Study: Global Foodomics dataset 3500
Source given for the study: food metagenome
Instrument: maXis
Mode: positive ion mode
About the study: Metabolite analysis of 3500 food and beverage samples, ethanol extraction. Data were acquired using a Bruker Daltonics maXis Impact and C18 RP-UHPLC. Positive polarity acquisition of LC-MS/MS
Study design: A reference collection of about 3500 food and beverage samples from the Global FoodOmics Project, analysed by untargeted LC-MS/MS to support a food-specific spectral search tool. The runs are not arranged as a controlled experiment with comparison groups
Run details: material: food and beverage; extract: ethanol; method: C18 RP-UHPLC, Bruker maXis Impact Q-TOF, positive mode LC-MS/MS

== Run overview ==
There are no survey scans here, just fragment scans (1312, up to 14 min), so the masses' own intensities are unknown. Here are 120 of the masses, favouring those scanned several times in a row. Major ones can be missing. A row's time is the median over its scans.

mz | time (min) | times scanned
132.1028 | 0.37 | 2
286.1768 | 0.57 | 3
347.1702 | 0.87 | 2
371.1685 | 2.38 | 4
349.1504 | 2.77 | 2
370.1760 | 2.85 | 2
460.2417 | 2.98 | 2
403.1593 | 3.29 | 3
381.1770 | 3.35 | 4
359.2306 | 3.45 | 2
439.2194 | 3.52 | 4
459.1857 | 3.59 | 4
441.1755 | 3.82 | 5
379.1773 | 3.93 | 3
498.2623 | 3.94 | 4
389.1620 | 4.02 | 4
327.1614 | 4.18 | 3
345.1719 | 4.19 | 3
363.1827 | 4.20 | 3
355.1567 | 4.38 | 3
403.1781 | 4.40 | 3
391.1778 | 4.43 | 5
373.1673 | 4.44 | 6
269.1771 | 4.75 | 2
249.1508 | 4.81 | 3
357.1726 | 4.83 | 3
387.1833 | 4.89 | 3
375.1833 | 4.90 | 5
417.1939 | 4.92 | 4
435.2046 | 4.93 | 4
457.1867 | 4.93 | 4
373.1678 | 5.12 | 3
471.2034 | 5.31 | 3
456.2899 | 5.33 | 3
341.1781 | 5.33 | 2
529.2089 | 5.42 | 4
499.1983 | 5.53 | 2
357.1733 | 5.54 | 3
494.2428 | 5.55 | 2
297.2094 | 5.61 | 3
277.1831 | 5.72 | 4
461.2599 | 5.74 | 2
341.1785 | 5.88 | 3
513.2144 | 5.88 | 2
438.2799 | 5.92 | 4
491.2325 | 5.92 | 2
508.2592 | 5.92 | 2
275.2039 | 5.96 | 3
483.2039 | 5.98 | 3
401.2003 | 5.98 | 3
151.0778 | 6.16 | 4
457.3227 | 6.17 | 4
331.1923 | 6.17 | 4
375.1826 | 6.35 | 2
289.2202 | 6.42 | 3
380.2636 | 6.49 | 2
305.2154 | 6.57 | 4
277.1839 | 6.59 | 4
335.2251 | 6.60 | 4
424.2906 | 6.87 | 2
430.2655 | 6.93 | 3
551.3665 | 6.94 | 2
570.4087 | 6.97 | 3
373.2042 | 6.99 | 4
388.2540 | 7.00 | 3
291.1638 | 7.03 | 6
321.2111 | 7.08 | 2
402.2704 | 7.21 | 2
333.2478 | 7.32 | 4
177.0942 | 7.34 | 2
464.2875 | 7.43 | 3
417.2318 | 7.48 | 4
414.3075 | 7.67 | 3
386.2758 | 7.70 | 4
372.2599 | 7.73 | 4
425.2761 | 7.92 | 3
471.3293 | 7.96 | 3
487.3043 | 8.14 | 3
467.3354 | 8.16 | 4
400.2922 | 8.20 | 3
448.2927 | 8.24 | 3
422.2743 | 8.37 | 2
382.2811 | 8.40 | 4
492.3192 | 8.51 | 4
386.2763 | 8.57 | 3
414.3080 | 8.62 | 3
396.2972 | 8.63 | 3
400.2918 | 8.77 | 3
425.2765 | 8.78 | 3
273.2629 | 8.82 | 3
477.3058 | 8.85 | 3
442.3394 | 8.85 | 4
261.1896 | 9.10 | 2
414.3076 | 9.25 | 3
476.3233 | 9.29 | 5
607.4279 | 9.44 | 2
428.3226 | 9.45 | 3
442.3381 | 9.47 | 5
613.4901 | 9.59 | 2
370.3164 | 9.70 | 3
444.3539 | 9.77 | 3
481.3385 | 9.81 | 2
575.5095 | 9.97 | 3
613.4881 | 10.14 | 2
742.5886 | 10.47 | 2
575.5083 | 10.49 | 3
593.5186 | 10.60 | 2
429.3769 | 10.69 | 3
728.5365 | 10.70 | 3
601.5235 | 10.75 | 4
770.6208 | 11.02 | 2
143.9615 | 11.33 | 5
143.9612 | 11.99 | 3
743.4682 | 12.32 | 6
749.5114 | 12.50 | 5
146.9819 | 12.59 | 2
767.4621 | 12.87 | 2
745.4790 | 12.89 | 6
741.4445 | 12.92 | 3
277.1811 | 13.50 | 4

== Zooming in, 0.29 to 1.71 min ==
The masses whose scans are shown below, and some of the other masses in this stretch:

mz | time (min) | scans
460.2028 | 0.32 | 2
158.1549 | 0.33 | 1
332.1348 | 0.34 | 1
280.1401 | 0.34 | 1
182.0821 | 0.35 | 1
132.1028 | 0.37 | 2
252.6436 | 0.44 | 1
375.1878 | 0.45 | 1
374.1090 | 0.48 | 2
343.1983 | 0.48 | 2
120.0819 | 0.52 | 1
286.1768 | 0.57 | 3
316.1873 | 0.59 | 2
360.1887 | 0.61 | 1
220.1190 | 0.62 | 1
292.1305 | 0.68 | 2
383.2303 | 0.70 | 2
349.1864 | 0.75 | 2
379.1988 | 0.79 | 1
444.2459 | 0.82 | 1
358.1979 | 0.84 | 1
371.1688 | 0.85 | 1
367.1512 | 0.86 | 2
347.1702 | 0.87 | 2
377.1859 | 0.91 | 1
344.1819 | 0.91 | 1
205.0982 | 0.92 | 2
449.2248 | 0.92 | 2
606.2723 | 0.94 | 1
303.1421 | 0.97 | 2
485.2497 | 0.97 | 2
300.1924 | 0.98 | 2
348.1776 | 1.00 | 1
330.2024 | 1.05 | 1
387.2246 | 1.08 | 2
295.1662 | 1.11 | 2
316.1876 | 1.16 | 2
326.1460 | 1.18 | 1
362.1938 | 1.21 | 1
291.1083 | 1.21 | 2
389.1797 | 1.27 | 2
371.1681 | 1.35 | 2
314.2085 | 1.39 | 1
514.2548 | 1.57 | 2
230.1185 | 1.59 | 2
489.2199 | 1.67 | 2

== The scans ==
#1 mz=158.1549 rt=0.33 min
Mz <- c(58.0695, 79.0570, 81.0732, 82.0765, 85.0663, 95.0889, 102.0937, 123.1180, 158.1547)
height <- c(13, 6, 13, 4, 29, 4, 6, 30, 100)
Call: Neutral losses: H2O + NH3 to 123.1180, C4H8 to 102.0937. Low-mass fragments fit 85.0663 C5H9O+.

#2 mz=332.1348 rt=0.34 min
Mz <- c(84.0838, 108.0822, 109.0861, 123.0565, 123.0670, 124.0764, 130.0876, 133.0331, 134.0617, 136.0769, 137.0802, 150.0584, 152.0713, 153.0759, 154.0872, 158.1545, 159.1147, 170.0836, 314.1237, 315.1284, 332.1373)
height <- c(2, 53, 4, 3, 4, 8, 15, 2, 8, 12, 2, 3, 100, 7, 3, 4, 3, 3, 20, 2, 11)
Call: [M+H]+ of C14H21NO8; a weak lead is Pyridoxine + O-Hex, Cc1ncc(COC2OC(CO)C(O)C(O)C2O)c(CO)c1O or something close to it. (p = 0.66). Likely class: Pyridines and derivatives.
Chance of each structure for C14H21NO8 [M+H]+:
- Pyridoxine + O-Hex, Cc1ncc(COC2OC(CO)C(O)C(O)C2O)c(CO)c1O (0.24)
- Cc1ncc(COCC2OC(O)C(O)C(O)C2O)c(CO)c1O (0.06)
- Cc1ncc(COC2(CO)OC(CO)C(O)C2O)c(CO)c1O (0.04)
- not listed (0.66)
Assigned peaks:
- 332.1373 C14H22NO8+ (precursor)
- 152.0713 C8H10NO2+ (loss of C6H12O6)
- 136.0769 C8H10NO+ (loss of C6H12O7)
- 134.0617 C8H8NO+ (loss of C6H14O7)
- 130.0876 C6H12NO2+
- 124.0764 C7H10NO+
- 108.0822 C7H10N+

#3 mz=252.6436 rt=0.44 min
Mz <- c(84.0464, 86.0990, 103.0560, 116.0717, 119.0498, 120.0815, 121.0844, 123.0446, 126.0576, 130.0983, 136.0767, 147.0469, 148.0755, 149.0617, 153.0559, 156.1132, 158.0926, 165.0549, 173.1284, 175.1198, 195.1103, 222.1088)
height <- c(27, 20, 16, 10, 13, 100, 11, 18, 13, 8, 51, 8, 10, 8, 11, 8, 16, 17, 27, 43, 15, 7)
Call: Unassigned.

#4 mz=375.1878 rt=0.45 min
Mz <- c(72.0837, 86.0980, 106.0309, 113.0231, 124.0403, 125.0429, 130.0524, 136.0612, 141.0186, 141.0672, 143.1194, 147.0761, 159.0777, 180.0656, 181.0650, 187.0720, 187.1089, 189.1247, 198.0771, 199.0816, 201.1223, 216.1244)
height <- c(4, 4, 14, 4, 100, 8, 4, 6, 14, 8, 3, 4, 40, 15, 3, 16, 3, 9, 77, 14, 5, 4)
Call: Ion C15H27N4O7+, likely [M+H]+ of C15H26N4O7; structure open. This scan alone may not settle the call. (p = 0.88).
Chance of each structure for C15H26N4O7 [M+H]+:
- Leu-Asn-Glu, CC(C)CC(N)C(=O)NC(CC(N)=O)C(=O)NC(CCC(=O)O)C(=O)O (0.06)
- Ile-Asn-Glu, CCC(C)C(N)C(=O)NC(CC(N)=O)C(=O)NC(CCC(=O)O)C(=O)O (0.05)
- not listed (0.89)
Assigned peaks:
- 216.1244 C10H18NO4+ (loss of C5H9N3O3)
- 198.0771 C9H12NO4+ (loss of C6H15N3O3)
- 189.1247 C8H17N2O3+ (loss of C7H10N2O4)
- 187.0720 C7H11N2O4+ (loss of C8H16N2O3)
- 180.0656 C7H8N4O2+•
- 159.0777 C6H11N2O3+
- 141.0672 C6H9N2O2+
- 141.0186 C6H5O4+
- 136.0612 C4H10NO4+
- 124.0403 C6H6NO2+

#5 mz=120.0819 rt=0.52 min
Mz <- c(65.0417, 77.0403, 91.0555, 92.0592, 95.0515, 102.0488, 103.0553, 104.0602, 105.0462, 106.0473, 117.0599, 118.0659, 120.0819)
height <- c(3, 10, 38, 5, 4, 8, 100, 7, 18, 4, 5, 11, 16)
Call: Neutral losses: NH3 to 103.0553. Low-mass fragments fit 118.0659 C8H8N+, 103.0553 C8H7+, 91.0555 C7H7+. Commonly read as 91.0555 (benzyl or tropylium), though other structures fit.

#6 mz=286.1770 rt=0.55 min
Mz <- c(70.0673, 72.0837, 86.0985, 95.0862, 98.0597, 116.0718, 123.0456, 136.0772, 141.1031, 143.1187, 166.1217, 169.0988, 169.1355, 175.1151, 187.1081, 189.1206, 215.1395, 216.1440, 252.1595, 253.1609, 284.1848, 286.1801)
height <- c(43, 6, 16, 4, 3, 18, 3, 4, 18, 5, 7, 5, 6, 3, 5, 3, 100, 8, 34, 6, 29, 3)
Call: [M+H]+ of C13H23N3O4; a weak lead is Ala-Pro-Val, CC(N)C(=O)N1CCCC1C(=O)NC(C(=O)O)C(C)C or something close to it. This scan alone may not settle the call. (p = 0.61).
Assigned peaks:
- 286.1801 C13H24N3O4+ (precursor)
- 215.1395 C10H19N2O3+ (loss of C3H5NO)
- 187.1081 C8H15N2O3+ (loss of C5H9NO)
- 169.1355 C9H17N2O+ (loss of C4H7NO3)
- 169.0988 C8H13N2O2+ (loss of C5H11NO2)
- 143.1187 C7H15N2O+ (loss of C6H9NO3)
- 141.1031 C7H13N2O+ (loss of C6H11NO3)
- 116.0718 C5H10NO2+ (loss of C8H14N2O2)
- 95.0862 C7H11+ (loss of C6H13N3O4)

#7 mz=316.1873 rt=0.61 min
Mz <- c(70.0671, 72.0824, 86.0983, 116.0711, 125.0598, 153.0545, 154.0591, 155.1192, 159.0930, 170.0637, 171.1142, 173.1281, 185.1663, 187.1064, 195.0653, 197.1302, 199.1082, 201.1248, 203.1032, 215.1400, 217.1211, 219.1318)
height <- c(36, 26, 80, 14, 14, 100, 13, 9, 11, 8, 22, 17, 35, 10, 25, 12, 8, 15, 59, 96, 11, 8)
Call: Ion C14H26N3O5+, likely [M+H]+ of C14H25N3O5; structure open. (p = 0.74).
Chance of each structure for C14H25N3O5 [M+H]+:
- Leu-Ser-Pro, CC(C)CC(N)C(=O)NC(CO)C(=O)N1CCCC1C(=O)O (0.19)
- Ser-Leu-Pro, CC(C)CC(NC(=O)C(N)CO)C(=O)N1CCCC1C(=O)O (0.08)
- Ile-Ser-Pro, CCC(C)C(N)C(=O)NC(CO)C(=O)N1CCCC1C(=O)O (0.07)
- Ser-Ile-Pro, CCC(C)C(NC(=O)C(N)CO)C(=O)N1CCCC1C(=O)O (0.07)
- not listed (0.59)
Assigned peaks:
- 217.1211 C9H17N2O4+ (loss of C5H9NO)
- 215.1400 C10H19N2O3+ (loss of C4H7NO2)
- 203.1032 C8H15N2O4+ (loss of C6H11NO)
- 201.1248 C9H17N2O3+ (loss of C5H9NO2)
- 199.1082 C9H15N2O3+ (loss of C5H11NO2)
- 197.1302 C10H17N2O2+ (loss of C4H9NO3)
- 185.1663 C10H21N2O+ (loss of C4H5NO4)
- 171.1142 C8H15N2O2+ (loss of C6H11NO3)
- 159.0930 C10H11N2+
- 155.1192 C8H15N2O+ (loss of C6H11NO4)
- 153.0545 C6H7N3O2+•
- 125.0598 C7H9O2+ (loss of C7H17N3O3)
- 116.0711 C5H10NO2+

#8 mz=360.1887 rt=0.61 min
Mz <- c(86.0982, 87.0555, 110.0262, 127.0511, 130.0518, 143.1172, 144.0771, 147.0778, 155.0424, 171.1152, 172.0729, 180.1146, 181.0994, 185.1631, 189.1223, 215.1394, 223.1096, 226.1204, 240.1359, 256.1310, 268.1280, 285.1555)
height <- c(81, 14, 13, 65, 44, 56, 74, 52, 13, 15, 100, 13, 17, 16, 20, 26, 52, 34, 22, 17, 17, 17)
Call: Ion formula probably C14H26N5O6+. (p = 0.59).
Assigned peaks:
- 268.1280 C7H18N5O6+ (loss of C7H8)
- 256.1310 C11H18N3O4+ (loss of C3H8N2O2)
- 240.1359 C11H18N3O3+ (loss of C3H8N2O3)
- 226.1204 C10H16N3O3+ (loss of C4H10N2O3)
- 223.1096 C11H15N2O3+ (loss of C3H11N3O3)
- 181.0994 C9H13N2O2+ (loss of C5H13N3O4)
- 180.1146 C9H14N3O+ (loss of C5H12N2O5)
- 172.0729 C6H10N3O3+ (loss of C8H16N2O3)
- 171.1152 C8H15N2O2+ (loss of C6H11N3O4)
- 147.0778 C5H11N2O3+
- 144.0771 C5H10N3O2+
- 130.0518 C5H8NO3+
- 127.0511 C5H7N2O2+
- 87.0555 C3H7N2O+

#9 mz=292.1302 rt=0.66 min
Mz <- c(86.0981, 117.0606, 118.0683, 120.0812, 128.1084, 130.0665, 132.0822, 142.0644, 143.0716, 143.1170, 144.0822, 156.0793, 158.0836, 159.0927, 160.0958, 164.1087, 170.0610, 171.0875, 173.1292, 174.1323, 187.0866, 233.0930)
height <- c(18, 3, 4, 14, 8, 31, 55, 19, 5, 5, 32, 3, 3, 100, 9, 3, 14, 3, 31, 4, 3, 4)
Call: [M+H]+ of C14H17N3O4; probably Trp-Ser, NC(Cc1c[nH]c2ccccc12)C(=O)NC(CO)C(=O)O or a near isomer. (p = 0.71). Likely class: Carboxylic acids and derivatives.
Assigned peaks:
- 170.0610 C11H8NO+ (loss of C3H10N2O3)
- 159.0927 C10H11N2+ (loss of C4H7NO4)
- 144.0822 C10H10N+ (loss of C4H8N2O4)
- 143.0716 C7H11O3+ (loss of C7H7N3O)
- 132.0822 C9H10N+ (loss of C5H8N2O4)
- 130.0665 C9H8N+ (loss of C5H10N2O4)
- 128.1084 C7H14NO+ (loss of C7H4N2O3)
- 120.0812 C8H10N+ (loss of C6H8N2O4)
- 86.0981 C5H12N+

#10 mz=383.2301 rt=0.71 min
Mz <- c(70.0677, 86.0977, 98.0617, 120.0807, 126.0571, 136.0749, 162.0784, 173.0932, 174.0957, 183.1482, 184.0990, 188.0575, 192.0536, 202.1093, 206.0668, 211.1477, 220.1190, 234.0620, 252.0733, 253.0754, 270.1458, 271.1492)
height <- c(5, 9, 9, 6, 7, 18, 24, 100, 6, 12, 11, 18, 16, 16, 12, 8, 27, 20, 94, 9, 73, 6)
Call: Low-mass fragments fit 173.0932 C7H13N2O3+, 98.0617 C5H8NO+, 86.0977 C5H12N+.

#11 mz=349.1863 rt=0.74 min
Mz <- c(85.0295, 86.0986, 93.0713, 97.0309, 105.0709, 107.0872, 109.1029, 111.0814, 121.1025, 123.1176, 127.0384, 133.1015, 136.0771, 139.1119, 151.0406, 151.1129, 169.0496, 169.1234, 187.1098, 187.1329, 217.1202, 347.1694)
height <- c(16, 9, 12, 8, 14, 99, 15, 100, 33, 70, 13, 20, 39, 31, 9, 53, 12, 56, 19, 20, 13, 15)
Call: Ion C16H29O8+, likely [M+H]+ of C16H28O8; structure open. (p = 0.89).
Assigned peaks:
- 169.1234 C10H17O2+ (loss of C6H12O6)
- 151.1129 C10H15O+ (loss of C6H14O7)
- 151.0406 C8H7O3+
- 139.1119 C9H15O+
- 133.1015 C10H13+
- 123.1176 C9H15+
- 121.1025 C9H13+
- 111.0814 C7H11O+
- 109.1029 C8H13+
- 107.0872 C8H11+
- 105.0709 C8H9+
- 93.0713 C7H9+
- 85.0295 C4H5O2+

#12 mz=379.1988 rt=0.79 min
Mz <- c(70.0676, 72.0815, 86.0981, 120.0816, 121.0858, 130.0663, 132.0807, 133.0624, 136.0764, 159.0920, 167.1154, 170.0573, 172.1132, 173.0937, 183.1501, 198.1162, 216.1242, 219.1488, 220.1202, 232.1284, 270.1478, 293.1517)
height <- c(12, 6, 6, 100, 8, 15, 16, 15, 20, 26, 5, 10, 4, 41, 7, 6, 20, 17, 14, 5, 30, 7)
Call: Low-mass fragments fit 159.0920 C10H11N2+, 130.0663 C9H8N+, 120.0816 C8H10N+, 72.0815 C4H10N+. Commonly read as 159.0920 (tryptophan immonium), 130.0663 (indole methylene), 120.0816 (phenylalanine immonium), though other structures fit.

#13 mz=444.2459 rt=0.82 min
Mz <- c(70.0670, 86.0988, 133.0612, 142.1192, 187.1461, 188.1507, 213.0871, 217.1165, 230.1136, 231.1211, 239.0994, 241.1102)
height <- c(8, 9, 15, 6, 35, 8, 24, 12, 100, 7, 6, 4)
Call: Ion formula C19H34N5O7+; adduct and structure open. This scan alone may not settle the call.

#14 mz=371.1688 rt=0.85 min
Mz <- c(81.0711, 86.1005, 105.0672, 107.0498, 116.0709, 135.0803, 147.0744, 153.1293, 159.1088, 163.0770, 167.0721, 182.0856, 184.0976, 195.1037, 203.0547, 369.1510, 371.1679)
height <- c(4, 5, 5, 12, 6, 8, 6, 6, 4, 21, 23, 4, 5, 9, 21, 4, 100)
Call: Ion C16H28NaO8+, likely [M+Na]+ of C16H28O8; structure open. This ion alone may not settle the call. (p = 0.74).
Assigned peaks:
- 371.1679 C16H28NaO8+ (precursor)
- 203.0547 C6H12NaO6+ (loss of C10H16O2)
- 195.1037 C11H15O3+
- 167.0721 C9H11O3+
- 163.0770 C10H11O2+
- 153.1293 C10H17O+
- 107.0498 C7H7O+
- 81.0711 C6H9+

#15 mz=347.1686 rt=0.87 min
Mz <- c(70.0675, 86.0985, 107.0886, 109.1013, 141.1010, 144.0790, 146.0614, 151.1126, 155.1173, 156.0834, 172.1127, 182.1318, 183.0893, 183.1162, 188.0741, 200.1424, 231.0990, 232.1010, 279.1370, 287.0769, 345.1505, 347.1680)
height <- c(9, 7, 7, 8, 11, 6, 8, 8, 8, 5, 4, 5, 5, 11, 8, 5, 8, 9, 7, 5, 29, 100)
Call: Low-mass fragments fit 109.1013 C8H13+.

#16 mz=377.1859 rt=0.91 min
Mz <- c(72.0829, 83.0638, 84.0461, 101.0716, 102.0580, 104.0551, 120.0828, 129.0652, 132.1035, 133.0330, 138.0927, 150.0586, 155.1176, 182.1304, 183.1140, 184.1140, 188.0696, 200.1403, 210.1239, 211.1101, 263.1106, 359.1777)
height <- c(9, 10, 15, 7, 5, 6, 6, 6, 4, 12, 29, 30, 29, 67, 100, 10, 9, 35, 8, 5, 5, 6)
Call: Ion formula probably C15H29N4O5S+. (p = 0.58).
Chance of each structure for C15H28N4O5S [M+H]+:
- Val-Gln-Met, CSCCC(NC(=O)C(CCC(N)=O)NC(=O)C(N)C(C)C)C(=O)O (0.19)
- Gln-Val-Met, CSCCC(NC(=O)C(NC(=O)C(N)CCC(N)=O)C(C)C)C(=O)O (0.09)
- not listed (0.72)
Assigned peaks:
- 359.1777 C15H27N4O4S+ (loss of H2O)
- 211.1101 C10H15N2O3+ (loss of C5H14N2O2S)
- 200.1403 C9H18N3O2+ (loss of C6H11NO3S)
- 184.1140 C13H14N+
- 183.1140 C9H15N2O2+ (loss of C6H14N2O3S)
- 182.1304 C9H16N3O+ (loss of C6H13NO4S)
- 150.0586 C5H12NO2S+
- 138.0927 C8H12NO+
- 133.0330 C5H9O2S+
- 132.1035 C6H14NO2+
- 101.0716 C4H9N2O+

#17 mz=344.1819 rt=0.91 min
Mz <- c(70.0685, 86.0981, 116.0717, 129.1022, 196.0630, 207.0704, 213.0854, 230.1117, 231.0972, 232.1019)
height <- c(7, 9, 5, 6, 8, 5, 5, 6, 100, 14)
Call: Ion formula probably C15H26N3O6+. This spectrum alone may not be enough to confirm it.

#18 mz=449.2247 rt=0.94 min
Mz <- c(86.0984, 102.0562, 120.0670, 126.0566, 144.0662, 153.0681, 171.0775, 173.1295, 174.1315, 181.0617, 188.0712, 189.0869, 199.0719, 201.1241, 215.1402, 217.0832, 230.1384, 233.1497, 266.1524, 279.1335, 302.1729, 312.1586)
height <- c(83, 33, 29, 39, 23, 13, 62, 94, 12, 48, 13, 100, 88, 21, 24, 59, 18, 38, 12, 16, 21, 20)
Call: Ion C18H33N4O9+, likely [M+H]+ of C18H32N4O9; structure open. (p = 0.91).
Chance of each structure for C18H32N4O9 [M+H]+:
- CCC(C)C(NC(=O)C(CO)NC(=O)C(N)CCC(=O)O)C(=O)NC(C(=O)O)C(C)O (in silico) (0.09)
- CC(C)CC(NC(=O)C(CO)NC(=O)C(N)CCC(=O)O)C(=O)NC(C(=O)O)C(C)O (in silico) (0.03)
- not listed (0.88)
Assigned peaks:
- 312.1586 C14H22N3O5+ (loss of C4H11NO4)
- 302.1729 C13H24N3O5+ (loss of C5H9NO4)
- 266.1524 C13H20N3O3+ (loss of C5H13NO6)
- 217.0832 C8H13N2O5+
- 215.1402 C10H19N2O3+
- 201.1241 C9H17N2O3+
- 199.0719 C8H11N2O4+
- 188.0712 C11H10NO2+
- 181.0617 C8H9N2O3+
- 173.1295 C8H17N2O2+
- 171.0775 C7H11N2O3+
- 144.0662 C6H10NO3+
- 126.0566 C6H8NO2+
- 120.0670 C4H10NO3+
- 102.0562 C4H8NO2+

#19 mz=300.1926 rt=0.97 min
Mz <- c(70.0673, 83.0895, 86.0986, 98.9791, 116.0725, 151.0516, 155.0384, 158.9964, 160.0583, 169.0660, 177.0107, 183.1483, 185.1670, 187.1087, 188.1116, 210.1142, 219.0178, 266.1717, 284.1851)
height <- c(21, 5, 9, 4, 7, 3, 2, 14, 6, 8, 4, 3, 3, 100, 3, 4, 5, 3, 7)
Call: Ion C14H26N3O4+, likely [M+H]+ of C14H25N3O4; structure open. This scan alone may not settle the call. (p = 0.87).
Chance of each structure for C14H25N3O4 [M+H]+:
- Ala-Pro-Ile, CCC(C)C(NC(=O)C1CCCN1C(=O)C(C)N)C(=O)O (0.12)
- Ala-Pro-Leu, CC(C)CC(NC(=O)C1CCCN1C(=O)C(C)N)C(=O)O (0.04)
- not listed (0.84)
Assigned peaks:
- 210.1142 C11H16NO3+ (loss of C3H10N2O)
- 187.1087 C8H15N2O3+ (loss of C6H11NO)
- 116.0725 C5H10NO2+ (loss of C9H16N2O2)

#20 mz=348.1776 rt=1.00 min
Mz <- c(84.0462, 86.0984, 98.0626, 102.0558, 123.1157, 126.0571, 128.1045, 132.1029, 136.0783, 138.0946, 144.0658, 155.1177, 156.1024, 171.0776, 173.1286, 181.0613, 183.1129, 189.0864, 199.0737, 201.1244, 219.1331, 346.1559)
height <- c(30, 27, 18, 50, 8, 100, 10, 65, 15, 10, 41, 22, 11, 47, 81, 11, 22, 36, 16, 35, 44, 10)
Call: Ion formula probably C14H26N3O7+. This scan alone may not settle the call.

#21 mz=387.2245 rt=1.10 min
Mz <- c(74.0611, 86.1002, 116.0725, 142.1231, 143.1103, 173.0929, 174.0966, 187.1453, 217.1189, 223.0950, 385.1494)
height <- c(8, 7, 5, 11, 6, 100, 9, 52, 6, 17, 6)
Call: Ion formula probably C17H31N4O6+. (p = 0.75).
Assigned peaks:
- 223.0950 C7H15N2O6+ (loss of C10H16N2)
- 217.1189 C9H17N2O4+ (loss of C8H14N2O2)
- 187.1453 C9H19N2O2+
- 173.0929 C7H13N2O3+
- 142.1231 C8H16NO+
- 116.0725 C5H10NO2+
- 74.0611 C3H8NO+

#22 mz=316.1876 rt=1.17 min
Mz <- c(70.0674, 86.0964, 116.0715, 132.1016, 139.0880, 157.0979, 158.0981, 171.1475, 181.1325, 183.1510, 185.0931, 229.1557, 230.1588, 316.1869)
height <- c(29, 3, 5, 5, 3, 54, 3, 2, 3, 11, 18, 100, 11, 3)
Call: Ion C14H26N3O5+, likely [M+H]+ of C14H25N3O5; structure open. (p = 0.98).
Assigned peaks:
- 316.1869 C14H26N3O5+ (precursor)
- 229.1557 C11H21N2O3+ (loss of C3H5NO2)
- 185.0931 C8H13N2O3+ (loss of C6H13NO2)
- 183.1510 C10H19N2O+ (loss of C4H7NO4)
- 157.0979 C7H13N2O2+ (loss of C7H13NO3)
- 116.0715 C5H10NO2+

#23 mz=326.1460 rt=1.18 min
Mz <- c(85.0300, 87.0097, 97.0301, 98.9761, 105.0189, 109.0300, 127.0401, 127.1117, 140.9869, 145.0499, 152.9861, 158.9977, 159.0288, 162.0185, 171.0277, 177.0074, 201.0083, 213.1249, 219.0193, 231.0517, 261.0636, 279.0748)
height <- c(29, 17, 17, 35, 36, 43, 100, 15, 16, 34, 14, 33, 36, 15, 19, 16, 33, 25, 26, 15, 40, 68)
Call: Ion formula probably C12H24NO9+. This spectrum alone may not be enough to confirm it.

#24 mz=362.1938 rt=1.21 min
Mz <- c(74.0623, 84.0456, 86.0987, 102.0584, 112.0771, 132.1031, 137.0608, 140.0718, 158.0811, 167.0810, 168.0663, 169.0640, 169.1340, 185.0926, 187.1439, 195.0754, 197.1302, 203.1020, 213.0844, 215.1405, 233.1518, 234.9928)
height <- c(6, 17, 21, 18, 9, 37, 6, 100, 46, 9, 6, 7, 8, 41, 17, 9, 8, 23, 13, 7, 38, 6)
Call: [M+H]+ of C15H27N3O7; a weak lead is Glu-Thr-Ile, CCC(C)C(NC(=O)C(NC(=O)C(N)CCC(=O)O)C(C)O)C(=O)O or something close to it. (p = 0.50).
Assigned peaks:
- 233.1518 C10H21N2O4+ (loss of C5H7NO3)
- 215.1405 C10H19N2O3+ (loss of C5H9NO4)
- 197.1302 C10H17N2O2+ (loss of C5H11NO5)
- 185.0926 C8H13N2O3+ (loss of C7H15NO4)
- 169.1340 C9H17N2O+ (loss of C6H11NO6)
- 168.0663 C8H10NO3+ (loss of C7H18N2O4)
- 140.0718 C7H10NO2+
- 132.1031 C6H14NO2+
- 112.0771 C6H10NO+
- 84.0456 C4H6NO+

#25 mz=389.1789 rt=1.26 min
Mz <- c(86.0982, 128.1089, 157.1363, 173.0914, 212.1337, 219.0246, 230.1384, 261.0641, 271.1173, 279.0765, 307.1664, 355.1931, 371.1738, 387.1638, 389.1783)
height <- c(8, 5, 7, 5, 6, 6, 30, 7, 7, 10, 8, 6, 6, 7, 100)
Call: Neutral losses: H2S to 355.1931. Low-mass fragments fit 128.1089 C7H14NO+.

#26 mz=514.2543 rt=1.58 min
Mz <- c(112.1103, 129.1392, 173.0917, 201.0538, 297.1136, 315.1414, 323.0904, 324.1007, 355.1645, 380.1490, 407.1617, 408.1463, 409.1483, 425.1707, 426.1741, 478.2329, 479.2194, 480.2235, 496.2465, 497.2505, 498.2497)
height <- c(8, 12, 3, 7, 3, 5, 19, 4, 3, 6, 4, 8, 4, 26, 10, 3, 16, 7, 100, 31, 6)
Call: Neutral losses: H2O to 496.2465, H2O + NH3 to 479.2194. Low-mass fragments fit 129.1392 C7H17N2+.

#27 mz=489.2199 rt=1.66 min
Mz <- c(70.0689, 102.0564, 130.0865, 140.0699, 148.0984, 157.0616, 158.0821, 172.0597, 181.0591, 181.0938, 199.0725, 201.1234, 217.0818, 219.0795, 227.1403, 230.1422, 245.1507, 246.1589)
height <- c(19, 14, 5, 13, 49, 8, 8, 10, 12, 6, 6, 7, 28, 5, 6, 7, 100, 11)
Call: Low-mass fragments fit 157.0616 C6H9N2O3+, 148.0984 C6H14NO3+, 102.0564 C4H8NO2+.

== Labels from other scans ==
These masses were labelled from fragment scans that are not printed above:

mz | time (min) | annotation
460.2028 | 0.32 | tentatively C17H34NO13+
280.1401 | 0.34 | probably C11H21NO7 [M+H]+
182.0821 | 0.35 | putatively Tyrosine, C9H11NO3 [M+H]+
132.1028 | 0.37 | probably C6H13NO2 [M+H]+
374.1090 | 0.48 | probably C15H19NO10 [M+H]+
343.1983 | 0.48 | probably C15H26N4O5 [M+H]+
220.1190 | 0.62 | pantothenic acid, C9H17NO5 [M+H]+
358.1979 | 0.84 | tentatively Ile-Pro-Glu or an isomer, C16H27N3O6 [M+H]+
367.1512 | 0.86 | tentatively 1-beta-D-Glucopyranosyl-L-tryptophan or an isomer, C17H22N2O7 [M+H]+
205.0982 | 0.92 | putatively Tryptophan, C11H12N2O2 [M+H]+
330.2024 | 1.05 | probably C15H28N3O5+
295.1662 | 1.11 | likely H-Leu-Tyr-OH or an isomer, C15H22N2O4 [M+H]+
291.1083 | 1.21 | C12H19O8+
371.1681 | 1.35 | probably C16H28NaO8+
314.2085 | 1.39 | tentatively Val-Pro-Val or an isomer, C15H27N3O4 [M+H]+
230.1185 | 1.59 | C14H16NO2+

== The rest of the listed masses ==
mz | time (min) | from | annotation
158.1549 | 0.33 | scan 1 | not assigned
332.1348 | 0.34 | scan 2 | tentatively Pyridoxine + O-Hex or an isomer, C14H21NO8 [M+H]+
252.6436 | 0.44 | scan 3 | not assigned
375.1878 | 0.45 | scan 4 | probably C15H26N4O7 [M+H]+
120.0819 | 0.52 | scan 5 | not assigned
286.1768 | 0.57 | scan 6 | tentatively Ala-Pro-Val or an isomer, C13H23N3O4 [M+H]+
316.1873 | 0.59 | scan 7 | probably C14H25N3O5 [M+H]+
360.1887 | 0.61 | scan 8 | tentatively C14H26N5O6+
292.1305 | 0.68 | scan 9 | likely Trp-Ser or an isomer, C14H17N3O4 [M+H]+
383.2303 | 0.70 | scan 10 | not assigned
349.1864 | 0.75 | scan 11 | probably C16H28O8 [M+H]+
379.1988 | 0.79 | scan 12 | not assigned
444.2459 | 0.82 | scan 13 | probably C19H34N5O7+
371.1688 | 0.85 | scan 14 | probably C16H28O8 [M+Na]+
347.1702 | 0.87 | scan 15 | not assigned
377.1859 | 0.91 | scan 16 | tentatively C15H29N4O5S+
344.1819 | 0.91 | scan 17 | tentatively C15H26N3O6+
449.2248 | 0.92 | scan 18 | probably C18H32N4O9 [M+H]+
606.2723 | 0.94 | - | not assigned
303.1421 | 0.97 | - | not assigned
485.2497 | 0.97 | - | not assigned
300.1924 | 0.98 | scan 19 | probably C14H25N3O4 [M+H]+
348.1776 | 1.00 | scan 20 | tentatively C14H26N3O7+
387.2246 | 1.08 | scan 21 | tentatively C17H31N4O6+
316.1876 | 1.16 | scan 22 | probably C14H25N3O5 [M+H]+
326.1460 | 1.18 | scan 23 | tentatively C12H24NO9+
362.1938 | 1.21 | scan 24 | tentatively Glu-Thr-Ile or an isomer, C15H27N3O7 [M+H]+
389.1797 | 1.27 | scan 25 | not assigned
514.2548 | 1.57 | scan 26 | not assigned
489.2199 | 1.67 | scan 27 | not assigned